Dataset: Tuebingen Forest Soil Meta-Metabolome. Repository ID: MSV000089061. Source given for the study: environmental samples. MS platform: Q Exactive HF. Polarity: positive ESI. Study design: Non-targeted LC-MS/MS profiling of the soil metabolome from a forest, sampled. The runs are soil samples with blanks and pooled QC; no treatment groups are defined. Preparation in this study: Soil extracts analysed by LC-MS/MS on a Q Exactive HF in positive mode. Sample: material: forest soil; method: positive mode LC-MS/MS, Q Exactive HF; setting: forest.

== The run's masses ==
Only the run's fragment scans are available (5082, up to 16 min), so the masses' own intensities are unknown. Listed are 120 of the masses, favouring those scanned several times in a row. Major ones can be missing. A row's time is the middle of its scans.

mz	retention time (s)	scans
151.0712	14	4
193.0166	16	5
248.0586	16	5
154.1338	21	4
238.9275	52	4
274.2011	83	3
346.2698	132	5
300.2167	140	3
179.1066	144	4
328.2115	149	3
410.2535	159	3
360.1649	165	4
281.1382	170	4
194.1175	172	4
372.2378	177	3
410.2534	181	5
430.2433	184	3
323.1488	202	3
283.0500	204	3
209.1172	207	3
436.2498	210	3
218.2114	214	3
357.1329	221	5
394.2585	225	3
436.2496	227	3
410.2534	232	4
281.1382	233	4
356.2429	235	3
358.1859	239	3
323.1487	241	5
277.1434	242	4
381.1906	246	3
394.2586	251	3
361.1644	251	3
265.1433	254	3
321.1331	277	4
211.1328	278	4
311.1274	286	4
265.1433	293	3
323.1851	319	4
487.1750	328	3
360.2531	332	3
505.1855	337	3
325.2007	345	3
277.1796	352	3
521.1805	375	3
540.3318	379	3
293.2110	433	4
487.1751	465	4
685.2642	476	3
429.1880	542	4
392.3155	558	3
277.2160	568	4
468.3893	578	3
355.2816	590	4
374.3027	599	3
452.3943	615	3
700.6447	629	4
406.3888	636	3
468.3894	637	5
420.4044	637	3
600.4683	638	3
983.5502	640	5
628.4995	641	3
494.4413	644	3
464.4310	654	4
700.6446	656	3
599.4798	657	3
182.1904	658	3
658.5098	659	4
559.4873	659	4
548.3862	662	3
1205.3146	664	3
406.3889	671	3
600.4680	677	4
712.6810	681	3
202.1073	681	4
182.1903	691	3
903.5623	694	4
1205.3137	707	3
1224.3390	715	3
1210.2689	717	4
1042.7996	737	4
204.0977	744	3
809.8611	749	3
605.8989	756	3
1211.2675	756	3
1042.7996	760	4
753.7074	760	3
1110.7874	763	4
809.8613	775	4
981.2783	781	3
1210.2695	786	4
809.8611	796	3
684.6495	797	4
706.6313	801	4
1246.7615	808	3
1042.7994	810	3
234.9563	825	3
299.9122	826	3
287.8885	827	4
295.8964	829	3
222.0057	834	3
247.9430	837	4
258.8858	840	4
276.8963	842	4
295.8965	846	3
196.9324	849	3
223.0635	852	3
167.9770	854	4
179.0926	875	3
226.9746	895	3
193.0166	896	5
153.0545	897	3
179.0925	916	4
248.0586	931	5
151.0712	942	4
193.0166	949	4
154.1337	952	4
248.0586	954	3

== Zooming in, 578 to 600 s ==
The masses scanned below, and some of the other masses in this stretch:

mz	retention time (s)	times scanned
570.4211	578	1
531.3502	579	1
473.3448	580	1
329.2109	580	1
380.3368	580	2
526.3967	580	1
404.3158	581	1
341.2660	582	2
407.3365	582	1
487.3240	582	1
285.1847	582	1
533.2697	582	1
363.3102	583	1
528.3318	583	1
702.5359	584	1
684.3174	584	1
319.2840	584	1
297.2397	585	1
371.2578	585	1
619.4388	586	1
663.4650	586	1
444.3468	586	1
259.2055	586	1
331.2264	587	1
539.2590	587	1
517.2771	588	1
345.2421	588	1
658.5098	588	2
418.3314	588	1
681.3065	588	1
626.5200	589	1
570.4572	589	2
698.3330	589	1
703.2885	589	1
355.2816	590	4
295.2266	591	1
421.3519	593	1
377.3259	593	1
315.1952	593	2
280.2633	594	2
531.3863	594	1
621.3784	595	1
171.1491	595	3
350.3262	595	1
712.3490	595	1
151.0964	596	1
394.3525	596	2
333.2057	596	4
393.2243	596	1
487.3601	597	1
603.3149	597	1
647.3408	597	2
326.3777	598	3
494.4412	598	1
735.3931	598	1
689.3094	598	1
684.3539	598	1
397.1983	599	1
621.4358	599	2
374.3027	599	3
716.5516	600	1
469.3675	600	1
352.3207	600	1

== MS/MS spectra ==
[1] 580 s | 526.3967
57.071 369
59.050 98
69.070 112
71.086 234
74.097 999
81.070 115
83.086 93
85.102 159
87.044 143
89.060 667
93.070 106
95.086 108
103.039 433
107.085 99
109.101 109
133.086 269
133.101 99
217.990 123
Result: The ion is C26H56NO9+.
Peak assignments: 57.071 C4H9+; 59.050 C3H7O+; 69.070 C5H9+; 71.086 C5H11+; 81.070 C6H9+; 83.086 C6H11+; 85.102 C6H13+; 87.044 C4H7O2+; 89.060 C4H9O2+; 93.070 C7H9+; 95.086 C7H11+; 103.039 C4H7O3+; 107.085 C8H11+; 109.101 C8H13+

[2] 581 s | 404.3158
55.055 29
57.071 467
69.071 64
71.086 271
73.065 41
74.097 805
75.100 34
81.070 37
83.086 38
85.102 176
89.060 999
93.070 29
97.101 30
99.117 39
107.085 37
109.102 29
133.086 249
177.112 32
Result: The ion is C25H42NO3+.
Peak assignments: 57.071 C4H9+; 69.071 C5H9+; 71.086 C5H11+; 73.065 C4H9O+; 85.102 C6H13+

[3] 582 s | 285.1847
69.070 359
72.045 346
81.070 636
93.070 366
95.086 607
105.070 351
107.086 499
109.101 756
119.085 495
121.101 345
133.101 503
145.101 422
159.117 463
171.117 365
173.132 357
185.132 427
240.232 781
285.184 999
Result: The ion is C19H25O2+.
Structure candidates for C19H26O3 [M+H-H2O]+, most likely first: formestane, CC12CCC3C(CCC4=C(O)C(=O)CCC43C)C1CCC2=O, p=12%; caribenol A, CC1=CC2CC(C)C3CCC(C)C4=C3C(O)(OC4=O)C2(C)C1, p=3%; not listed, p=85%
Peak assignments: 69.070 C5H9+; 81.070 C6H9+; 93.070 C7H9+; 95.086 C7H11+; 105.070 C8H9+; 107.086 C8H11+; 109.101 C8H13+; 119.085 C9H11+; 171.117 C13H15+; 173.132 C13H17+; 185.132 C14H17+; 285.184 C19H25O2+ precursor

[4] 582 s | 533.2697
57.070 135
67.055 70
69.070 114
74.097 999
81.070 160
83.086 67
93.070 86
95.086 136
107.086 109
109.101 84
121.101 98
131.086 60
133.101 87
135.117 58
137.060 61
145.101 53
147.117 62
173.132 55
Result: Low-mass fragments fit 137.060 C8H9O2+, 135.117 C10H15+, 109.101 C8H13+, 107.086 C8H11+, 95.086 C7H11+, 93.070 C7H9+, 83.086 C6H11+, 81.070 C6H9+, 74.097 C4H12N+, 69.070 C5H9+, 67.055 C5H7+. Candidate ion formulas, none certain: C24H41N2O11+ 0.24. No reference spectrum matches.

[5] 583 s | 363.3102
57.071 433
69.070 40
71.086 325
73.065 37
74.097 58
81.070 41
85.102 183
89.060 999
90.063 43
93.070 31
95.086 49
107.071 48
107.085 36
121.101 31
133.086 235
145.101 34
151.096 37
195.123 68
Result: Tentatively 3,6,9,12-Tetraoxatetracosan-1-ol, CCCCCCCCCCCCOCCOCCOCCOCCO or a related isomer (C20H42O5, [M+H]+). Class: Organooxygen compounds.
Peak assignments: 57.071 C4H9+; 71.086 C5H11+; 81.070 C6H9+; 85.102 C6H13+; 95.086 C7H11+; 107.071 C4H11O3+; 195.123 C8H19O5+

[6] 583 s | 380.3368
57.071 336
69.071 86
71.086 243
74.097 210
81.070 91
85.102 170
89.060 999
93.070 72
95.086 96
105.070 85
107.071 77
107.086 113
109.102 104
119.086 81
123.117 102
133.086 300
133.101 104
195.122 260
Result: Comes out with scan 5, and together they fit one molecule, C20H42O5, as [M+H]+ there and [M+NH4]+ here. That would make the ion C20H46NO5+.
Peak assignments: 57.071 C4H9+; 69.071 C5H9+; 71.086 C5H11+; 81.070 C6H9+; 85.102 C6H13+; 93.070 C7H9+; 95.086 C7H11+; 105.070 C8H9+; 107.071 C4H11O3+; 107.086 C8H11+; 109.102 C8H13+; 119.086 C9H11+; 123.117 C9H15+; 195.122 C8H19O5+

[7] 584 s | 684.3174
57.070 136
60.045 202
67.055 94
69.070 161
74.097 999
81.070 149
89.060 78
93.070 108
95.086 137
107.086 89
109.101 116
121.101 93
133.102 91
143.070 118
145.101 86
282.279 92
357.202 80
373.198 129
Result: Low-mass fragments fit 143.070 C7H11O3+, 109.101 C8H13+, 107.086 C8H11+, 95.086 C7H11+, 93.070 C7H9+, 89.060 C4H9O2+, 81.070 C6H9+, 74.097 C4H12N+, 69.070 C5H9+, 67.055 C5H7+, 57.070 C4H9+. Candidate ion formulas, none certain: C28H50N3O16+ 0.33. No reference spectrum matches.

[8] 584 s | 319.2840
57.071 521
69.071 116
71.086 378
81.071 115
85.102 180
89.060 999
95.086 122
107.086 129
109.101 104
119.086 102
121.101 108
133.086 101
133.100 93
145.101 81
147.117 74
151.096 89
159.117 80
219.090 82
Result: Likely Triethylene Glycol Monododecyl Ether, CCCCCCCCCCCCOCCOCCOCCO or a close isomer (C18H38O4, [M+H]+). Class: Organooxygen compounds.
Peak assignments: 57.071 C4H9+; 69.071 C5H9+; 71.086 C5H11+; 81.071 C6H9+; 85.102 C6H13+; 95.086 C7H11+; 107.086 C8H11+; 109.101 C8H13+; 119.086 C9H11+; 151.096 C6H15O4+

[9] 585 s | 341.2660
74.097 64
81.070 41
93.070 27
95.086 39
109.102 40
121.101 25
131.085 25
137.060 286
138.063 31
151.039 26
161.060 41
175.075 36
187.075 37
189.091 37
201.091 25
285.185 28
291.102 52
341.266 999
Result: Comes out with scan 8, and the two masses fit one molecule, C18H38O4, as [M+H]+ there and [M+Na]+ here. So this ion is probably C18H38NaO4+.

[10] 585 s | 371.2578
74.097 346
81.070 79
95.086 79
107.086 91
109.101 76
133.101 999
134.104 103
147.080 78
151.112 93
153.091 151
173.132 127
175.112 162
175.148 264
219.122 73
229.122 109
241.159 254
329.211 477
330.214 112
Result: The ion is C24H35O3+.
Peak assignments: 81.070 C6H9+; 95.086 C7H11+; 107.086 C8H11+; 109.101 C8H13+; 151.112 C10H15O+; 153.091 C9H13O2+; 173.132 C13H17+; 175.112 C12H15O+; 175.148 C13H19+; 229.122 C15H17O2+; 241.159 C17H21O+; 329.211 C21H29O3+ (C3H6 lost)

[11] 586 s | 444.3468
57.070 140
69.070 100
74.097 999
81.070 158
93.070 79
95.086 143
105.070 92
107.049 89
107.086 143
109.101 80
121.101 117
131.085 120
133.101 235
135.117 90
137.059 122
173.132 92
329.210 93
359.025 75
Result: The ion is C28H46NO3+.
Peak assignments: 57.070 C4H9+; 69.070 C5H9+; 74.097 C4H12N+; 81.070 C6H9+; 93.070 C7H9+; 95.086 C7H11+; 105.070 C8H9+; 107.049 C7H7O+; 107.086 C8H11+; 109.101 C8H13+; 135.117 C10H15+; 137.059 C8H9O2+; 173.132 C13H17+

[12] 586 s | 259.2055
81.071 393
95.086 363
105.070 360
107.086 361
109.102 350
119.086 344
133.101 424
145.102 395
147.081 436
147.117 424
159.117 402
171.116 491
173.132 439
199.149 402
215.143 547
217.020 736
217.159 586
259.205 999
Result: The ion is C18H27O+.
Peak assignments: 81.071 C6H9+; 95.086 C7H11+; 105.070 C8H9+; 107.086 C8H11+; 109.102 C8H13+; 119.086 C9H11+; 171.116 C13H15+ (C5H12O lost); 173.132 C13H17+ (C5H10O lost); 199.149 C15H19+ (C3H8O lost); 215.143 C15H19O+ (C3H8 lost); 217.159 C15H21O+ (C3H6 lost); 259.205 C18H27O+ precursor

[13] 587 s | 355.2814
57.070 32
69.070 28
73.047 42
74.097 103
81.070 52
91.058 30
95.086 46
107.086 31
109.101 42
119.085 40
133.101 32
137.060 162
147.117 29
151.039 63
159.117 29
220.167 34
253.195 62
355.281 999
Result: Best ion formula, uncertain: C19H40NaO4+. Another ion of the same compound would help confirm this.

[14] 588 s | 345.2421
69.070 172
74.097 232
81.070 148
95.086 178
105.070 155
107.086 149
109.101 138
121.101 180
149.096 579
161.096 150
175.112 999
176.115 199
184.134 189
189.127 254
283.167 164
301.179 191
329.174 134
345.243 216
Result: Likely formula C22H32O3 ([M+H]+, ion C22H33O3+).
Peak assignments: 69.070 C5H9+; 81.070 C6H9+; 95.086 C7H11+; 105.070 C8H9+; 107.086 C8H11+; 109.101 C8H13+; 161.096 C11H13O+; 175.112 C12H15O+; 189.127 C13H17O+; 345.243 C22H33O3+ precursor

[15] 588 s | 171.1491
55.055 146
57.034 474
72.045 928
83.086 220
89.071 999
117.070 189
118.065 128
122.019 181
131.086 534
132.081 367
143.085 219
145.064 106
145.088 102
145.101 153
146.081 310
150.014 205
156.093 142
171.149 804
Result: Likely formula C9H18N2O ([M+H]+, ion C9H19N2O+).
Peak assignments: 55.055 C4H7+; 57.034 C3H5O+; 72.045 C3H6NO+ (C6H13N lost); 83.086 C6H11+ (C3H8N2O lost); 89.071 C3H9N2O+ (C6H10 lost); 171.149 C9H19N2O+ precursor

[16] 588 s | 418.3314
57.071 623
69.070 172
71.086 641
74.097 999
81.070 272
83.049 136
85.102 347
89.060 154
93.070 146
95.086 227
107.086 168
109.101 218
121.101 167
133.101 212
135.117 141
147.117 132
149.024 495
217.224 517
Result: The ion is C26H44NO3+.
Peak assignments: 57.071 C4H9+; 69.070 C5H9+; 71.086 C5H11+; 81.070 C6H9+; 83.049 C5H7O+; 85.102 C6H13+; 93.070 C7H9+; 95.086 C7H11+; 107.086 C8H11+; 109.101 C8H13+; 135.117 C10H15+; 149.024 C8H5O3+

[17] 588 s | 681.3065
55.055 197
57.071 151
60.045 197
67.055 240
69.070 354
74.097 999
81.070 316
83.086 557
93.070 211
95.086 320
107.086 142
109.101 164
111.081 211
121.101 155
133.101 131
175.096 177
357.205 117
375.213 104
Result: Low-mass fragments fit 111.081 C7H11O+, 109.101 C8H13+, 107.086 C8H11+, 95.086 C7H11+, 93.070 C7H9+, 83.086 C6H11+, 81.070 C6H9+, 74.097 C4H12N+, 69.070 C5H9+, 67.055 C5H7+. No formula scored well. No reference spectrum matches.

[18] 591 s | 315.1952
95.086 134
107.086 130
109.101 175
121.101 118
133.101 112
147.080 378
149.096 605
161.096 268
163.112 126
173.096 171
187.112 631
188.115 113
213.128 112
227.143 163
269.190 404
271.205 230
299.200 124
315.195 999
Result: Likely formula C20H26O3 ([M+H]+, ion C20H27O3+).
Peak assignments: 95.086 C7H11+; 107.086 C8H11+; 109.101 C8H13+; 161.096 C11H13O+; 163.112 C11H15O+; 173.096 C12H13O+; 187.112 C13H15O+; 213.128 C15H17O+; 227.143 C16H19O+ (C4H8O2 lost); 269.190 C19H25O+ (CH2O2 lost); 315.195 C20H27O3+ precursor

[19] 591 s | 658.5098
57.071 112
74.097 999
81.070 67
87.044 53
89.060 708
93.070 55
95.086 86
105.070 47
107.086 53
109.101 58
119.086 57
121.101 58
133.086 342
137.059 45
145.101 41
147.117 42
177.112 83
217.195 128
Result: Best ion formula, uncertain: C33H72NO11+. A better scan would help confirm this.
Peak assignments: 57.071 C4H9+; 81.070 C6H9+; 87.044 C4H7O2+; 89.060 C4H9O2+; 93.070 C7H9+; 95.086 C7H11+; 105.070 C8H9+; 107.086 C8H11+; 109.101 C8H13+; 119.086 C9H11+; 137.059 C8H9O2+; 177.112 C8H17O4+; 217.195 C16H25+

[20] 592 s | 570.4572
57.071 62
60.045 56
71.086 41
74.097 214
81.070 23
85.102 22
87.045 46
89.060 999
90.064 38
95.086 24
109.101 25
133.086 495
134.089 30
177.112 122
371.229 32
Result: Best ion formula, uncertain: C29H64NO9+.
Peak assignments: 57.071 C4H9+; 71.086 C5H11+; 87.045 C4H7O2+; 89.060 C4H9O2+; 177.112 C8H17O4+

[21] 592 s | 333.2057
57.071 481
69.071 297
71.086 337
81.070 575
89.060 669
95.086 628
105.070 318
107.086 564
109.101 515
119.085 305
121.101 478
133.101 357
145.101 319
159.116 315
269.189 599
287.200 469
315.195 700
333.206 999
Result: Likely formula C20H28O4 ([M+H]+, ion C20H29O4+).
Structure candidates for C20H28O4 [M+H]+, most likely first: CC(C)(O)c1ccc2c(c1)C(O)CC1C(C)(C(=O)O)CCCC21C, p=32%; CC(C)c1ccc2c(c1)C(OO)CC1C(C)(C(=O)O)CCCC21C, p=12%; C=C1C(=O)OC23CCC4C(C)(C)CCCC4(C(=O)O)C2CCC1C3, p=4%; Gibberellin A12, C=C1CC23CC1CCC2C1(C)CCCC(C)(C(=O)O)C1C3C(=O)O, p=3%; C=C1C(=O)OC23CCC4C(C)(C(=O)O)CCCC4(C)C2CCC1C3, p=3%; not listed, p=46%
Peak assignments: 57.071 C4H9+; 69.071 C5H9+; 71.086 C5H11+; 81.070 C6H9+; 95.086 C7H11+; 105.070 C8H9+; 107.086 C8H11+; 109.101 C8H13+; 119.085 C9H11+; 269.189 C19H25O+ (CH2O2 + H2O lost); 333.206 C20H29O4+ precursor

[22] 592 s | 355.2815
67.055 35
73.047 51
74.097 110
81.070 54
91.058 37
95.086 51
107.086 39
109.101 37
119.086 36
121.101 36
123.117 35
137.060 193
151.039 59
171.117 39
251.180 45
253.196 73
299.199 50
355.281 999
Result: Best ion formula, uncertain: C19H40NaO4+. Another ion of the same compound would help confirm this.

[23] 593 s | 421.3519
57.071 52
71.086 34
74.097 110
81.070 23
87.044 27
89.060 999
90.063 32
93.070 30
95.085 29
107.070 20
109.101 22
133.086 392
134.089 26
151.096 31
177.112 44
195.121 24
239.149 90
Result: Likely formula C23H48O6 ([M+H]+, ion C23H49O6+). Class: Organooxygen compounds.
Structure candidates for C23H48O6 [M+H]+, most likely first: 2-[2-[2-[2-(2-tridecoxyethoxy)ethoxy]ethoxy]ethoxy]ethanol, CCCCCCCCCCCCCOCCOCCOCCOCCOCCO, p=48%; not listed, p=52%
Peak assignments: 57.071 C4H9+; 239.149 C10H23O6+

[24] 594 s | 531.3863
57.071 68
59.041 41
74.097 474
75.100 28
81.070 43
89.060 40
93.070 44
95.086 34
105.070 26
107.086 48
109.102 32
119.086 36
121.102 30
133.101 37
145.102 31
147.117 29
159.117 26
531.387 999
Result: The ion is C27H56NaO8+. Another ion of the same compound would help confirm this.

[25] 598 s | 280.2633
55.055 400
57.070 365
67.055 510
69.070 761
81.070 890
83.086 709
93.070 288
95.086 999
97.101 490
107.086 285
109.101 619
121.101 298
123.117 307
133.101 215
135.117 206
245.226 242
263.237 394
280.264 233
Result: Tentatively the lipid FA 18:2 amide (C18H33NO, [M+H]+).
Peak assignments: 55.055 C4H7+; 57.070 C4H9+; 67.055 C5H7+; 69.070 C5H9+; 81.070 C6H9+; 83.086 C6H11+; 93.070 C7H9+; 95.086 C7H11+; 97.101 C7H13+; 107.086 C8H11+; 109.101 C8H13+; 123.117 C9H15+; 135.117 C10H15+; 245.226 C18H29+ (H2O + NH3 lost); 263.237 C18H31O+ (NH3 lost); 280.264 C18H34NO+ precursor

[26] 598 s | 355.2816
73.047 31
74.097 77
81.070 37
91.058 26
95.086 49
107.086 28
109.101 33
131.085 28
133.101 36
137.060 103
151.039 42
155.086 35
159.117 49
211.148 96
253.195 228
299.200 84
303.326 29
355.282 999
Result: The ion is C19H40NaO4+. Another ion of the same compound would help confirm this.

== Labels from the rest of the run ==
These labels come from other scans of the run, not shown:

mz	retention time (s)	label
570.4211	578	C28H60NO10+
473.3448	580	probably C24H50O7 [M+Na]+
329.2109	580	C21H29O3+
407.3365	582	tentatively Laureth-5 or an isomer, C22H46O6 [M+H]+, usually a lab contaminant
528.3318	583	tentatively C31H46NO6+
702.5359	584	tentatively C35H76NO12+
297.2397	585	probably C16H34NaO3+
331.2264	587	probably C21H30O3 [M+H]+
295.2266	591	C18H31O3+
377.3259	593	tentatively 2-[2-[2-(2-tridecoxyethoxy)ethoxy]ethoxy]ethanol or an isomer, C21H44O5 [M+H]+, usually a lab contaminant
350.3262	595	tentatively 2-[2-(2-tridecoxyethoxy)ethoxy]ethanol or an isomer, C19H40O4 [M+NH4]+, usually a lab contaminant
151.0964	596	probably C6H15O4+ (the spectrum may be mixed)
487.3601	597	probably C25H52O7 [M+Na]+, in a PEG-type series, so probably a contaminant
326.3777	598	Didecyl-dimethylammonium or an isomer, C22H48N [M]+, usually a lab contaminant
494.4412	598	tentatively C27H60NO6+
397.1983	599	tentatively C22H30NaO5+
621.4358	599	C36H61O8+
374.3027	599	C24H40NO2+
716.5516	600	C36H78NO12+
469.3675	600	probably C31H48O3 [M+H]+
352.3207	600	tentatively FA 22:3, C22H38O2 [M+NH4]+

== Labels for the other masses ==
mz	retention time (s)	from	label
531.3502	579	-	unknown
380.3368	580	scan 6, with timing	probably [M+NH4]+ of the molecule that gives 363.3102 (tentatively 3,6,9,12-Tetraoxatetracosan-1-ol or an isomer), usually a lab contaminant
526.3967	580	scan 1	C26H56NO9+
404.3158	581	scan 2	C25H42NO3+
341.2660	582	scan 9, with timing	probably [M+Na]+ of the molecule that gives 319.2840 (likely Triethylene Glycol Monododecyl Ether or an isomer), usually a lab contaminant
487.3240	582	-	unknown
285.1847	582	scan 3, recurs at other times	C19H25O2+ (perhaps background, or a peak's tail)
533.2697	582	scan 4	unknown
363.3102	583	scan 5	tentatively 3,6,9,12-Tetraoxatetracosan-1-ol or an isomer, C20H42O5 [M+H]+, usually a lab contaminant
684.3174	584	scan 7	unknown
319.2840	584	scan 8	likely Triethylene Glycol Monododecyl Ether or an isomer, C18H38O4 [M+H]+, usually a lab contaminant
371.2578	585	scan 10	C24H35O3+
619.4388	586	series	probably a PEG-type polymer or detergent, one of a series 44.026 Da apart in neutral mass
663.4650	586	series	probably a PEG-type polymer or detergent, one of a series 44.026 Da apart in neutral mass
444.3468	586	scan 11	C28H46NO3+
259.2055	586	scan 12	C18H27O+
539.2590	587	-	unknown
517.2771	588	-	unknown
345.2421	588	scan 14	probably C22H32O3 [M+H]+
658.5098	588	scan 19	tentatively C33H72NO11+
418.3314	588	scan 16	C26H44NO3+
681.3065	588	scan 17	unknown
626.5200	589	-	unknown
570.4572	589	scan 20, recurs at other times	tentatively C29H64NO9+ (perhaps background, or a peak's tail)
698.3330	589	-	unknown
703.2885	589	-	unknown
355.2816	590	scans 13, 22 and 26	tentatively C19H40NaO4+
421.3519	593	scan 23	probably C23H48O6 [M+H]+
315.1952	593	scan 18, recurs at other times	probably C20H26O3 [M+H]+ (perhaps background, or a peak's tail)
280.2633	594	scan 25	tentatively FA 18:2 amide, C18H33NO [M+H]+
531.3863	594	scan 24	probably C27H56NaO8+, in a PEG-type series, so probably a contaminant
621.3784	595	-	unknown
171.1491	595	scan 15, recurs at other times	probably C9H18N2O [M+H]+ (perhaps background, or a peak's tail)
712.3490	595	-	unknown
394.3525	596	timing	probably [M+NH4]+ of the molecule that gives 377.3259 (C21H44O5), usually a lab contaminant
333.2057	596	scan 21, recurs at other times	probably C20H28O4 [M+H]+ (perhaps background, or a peak's tail)
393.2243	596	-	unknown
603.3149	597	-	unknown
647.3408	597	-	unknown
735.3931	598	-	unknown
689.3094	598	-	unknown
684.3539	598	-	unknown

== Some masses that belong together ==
- At 583 s, 2 masses probably come from one molecule, tentatively 3,6,9,12-Tetraoxatetracosan-1-ol or an isomer (C20H42O5), usually a lab contaminant: 363.3102 [M+H]+ and 380.3368 [M+NH4]+.
- At 584 s, 2 masses probably come from one molecule, likely Triethylene Glycol Monododecyl Ether or an isomer (C18H38O4), usually a lab contaminant: 319.2840 [M+H]+ and 341.2660 [M+Na]+.
- At 593 s, 2 masses probably come from one molecule, tentatively 2-[2-[2-(2-tridecoxyethoxy)ethoxy]ethoxy]ethanol or an isomer (C21H44O5), usually a lab contaminant: 377.3259 [M+H]+ and 394.3525 [M+NH4]+.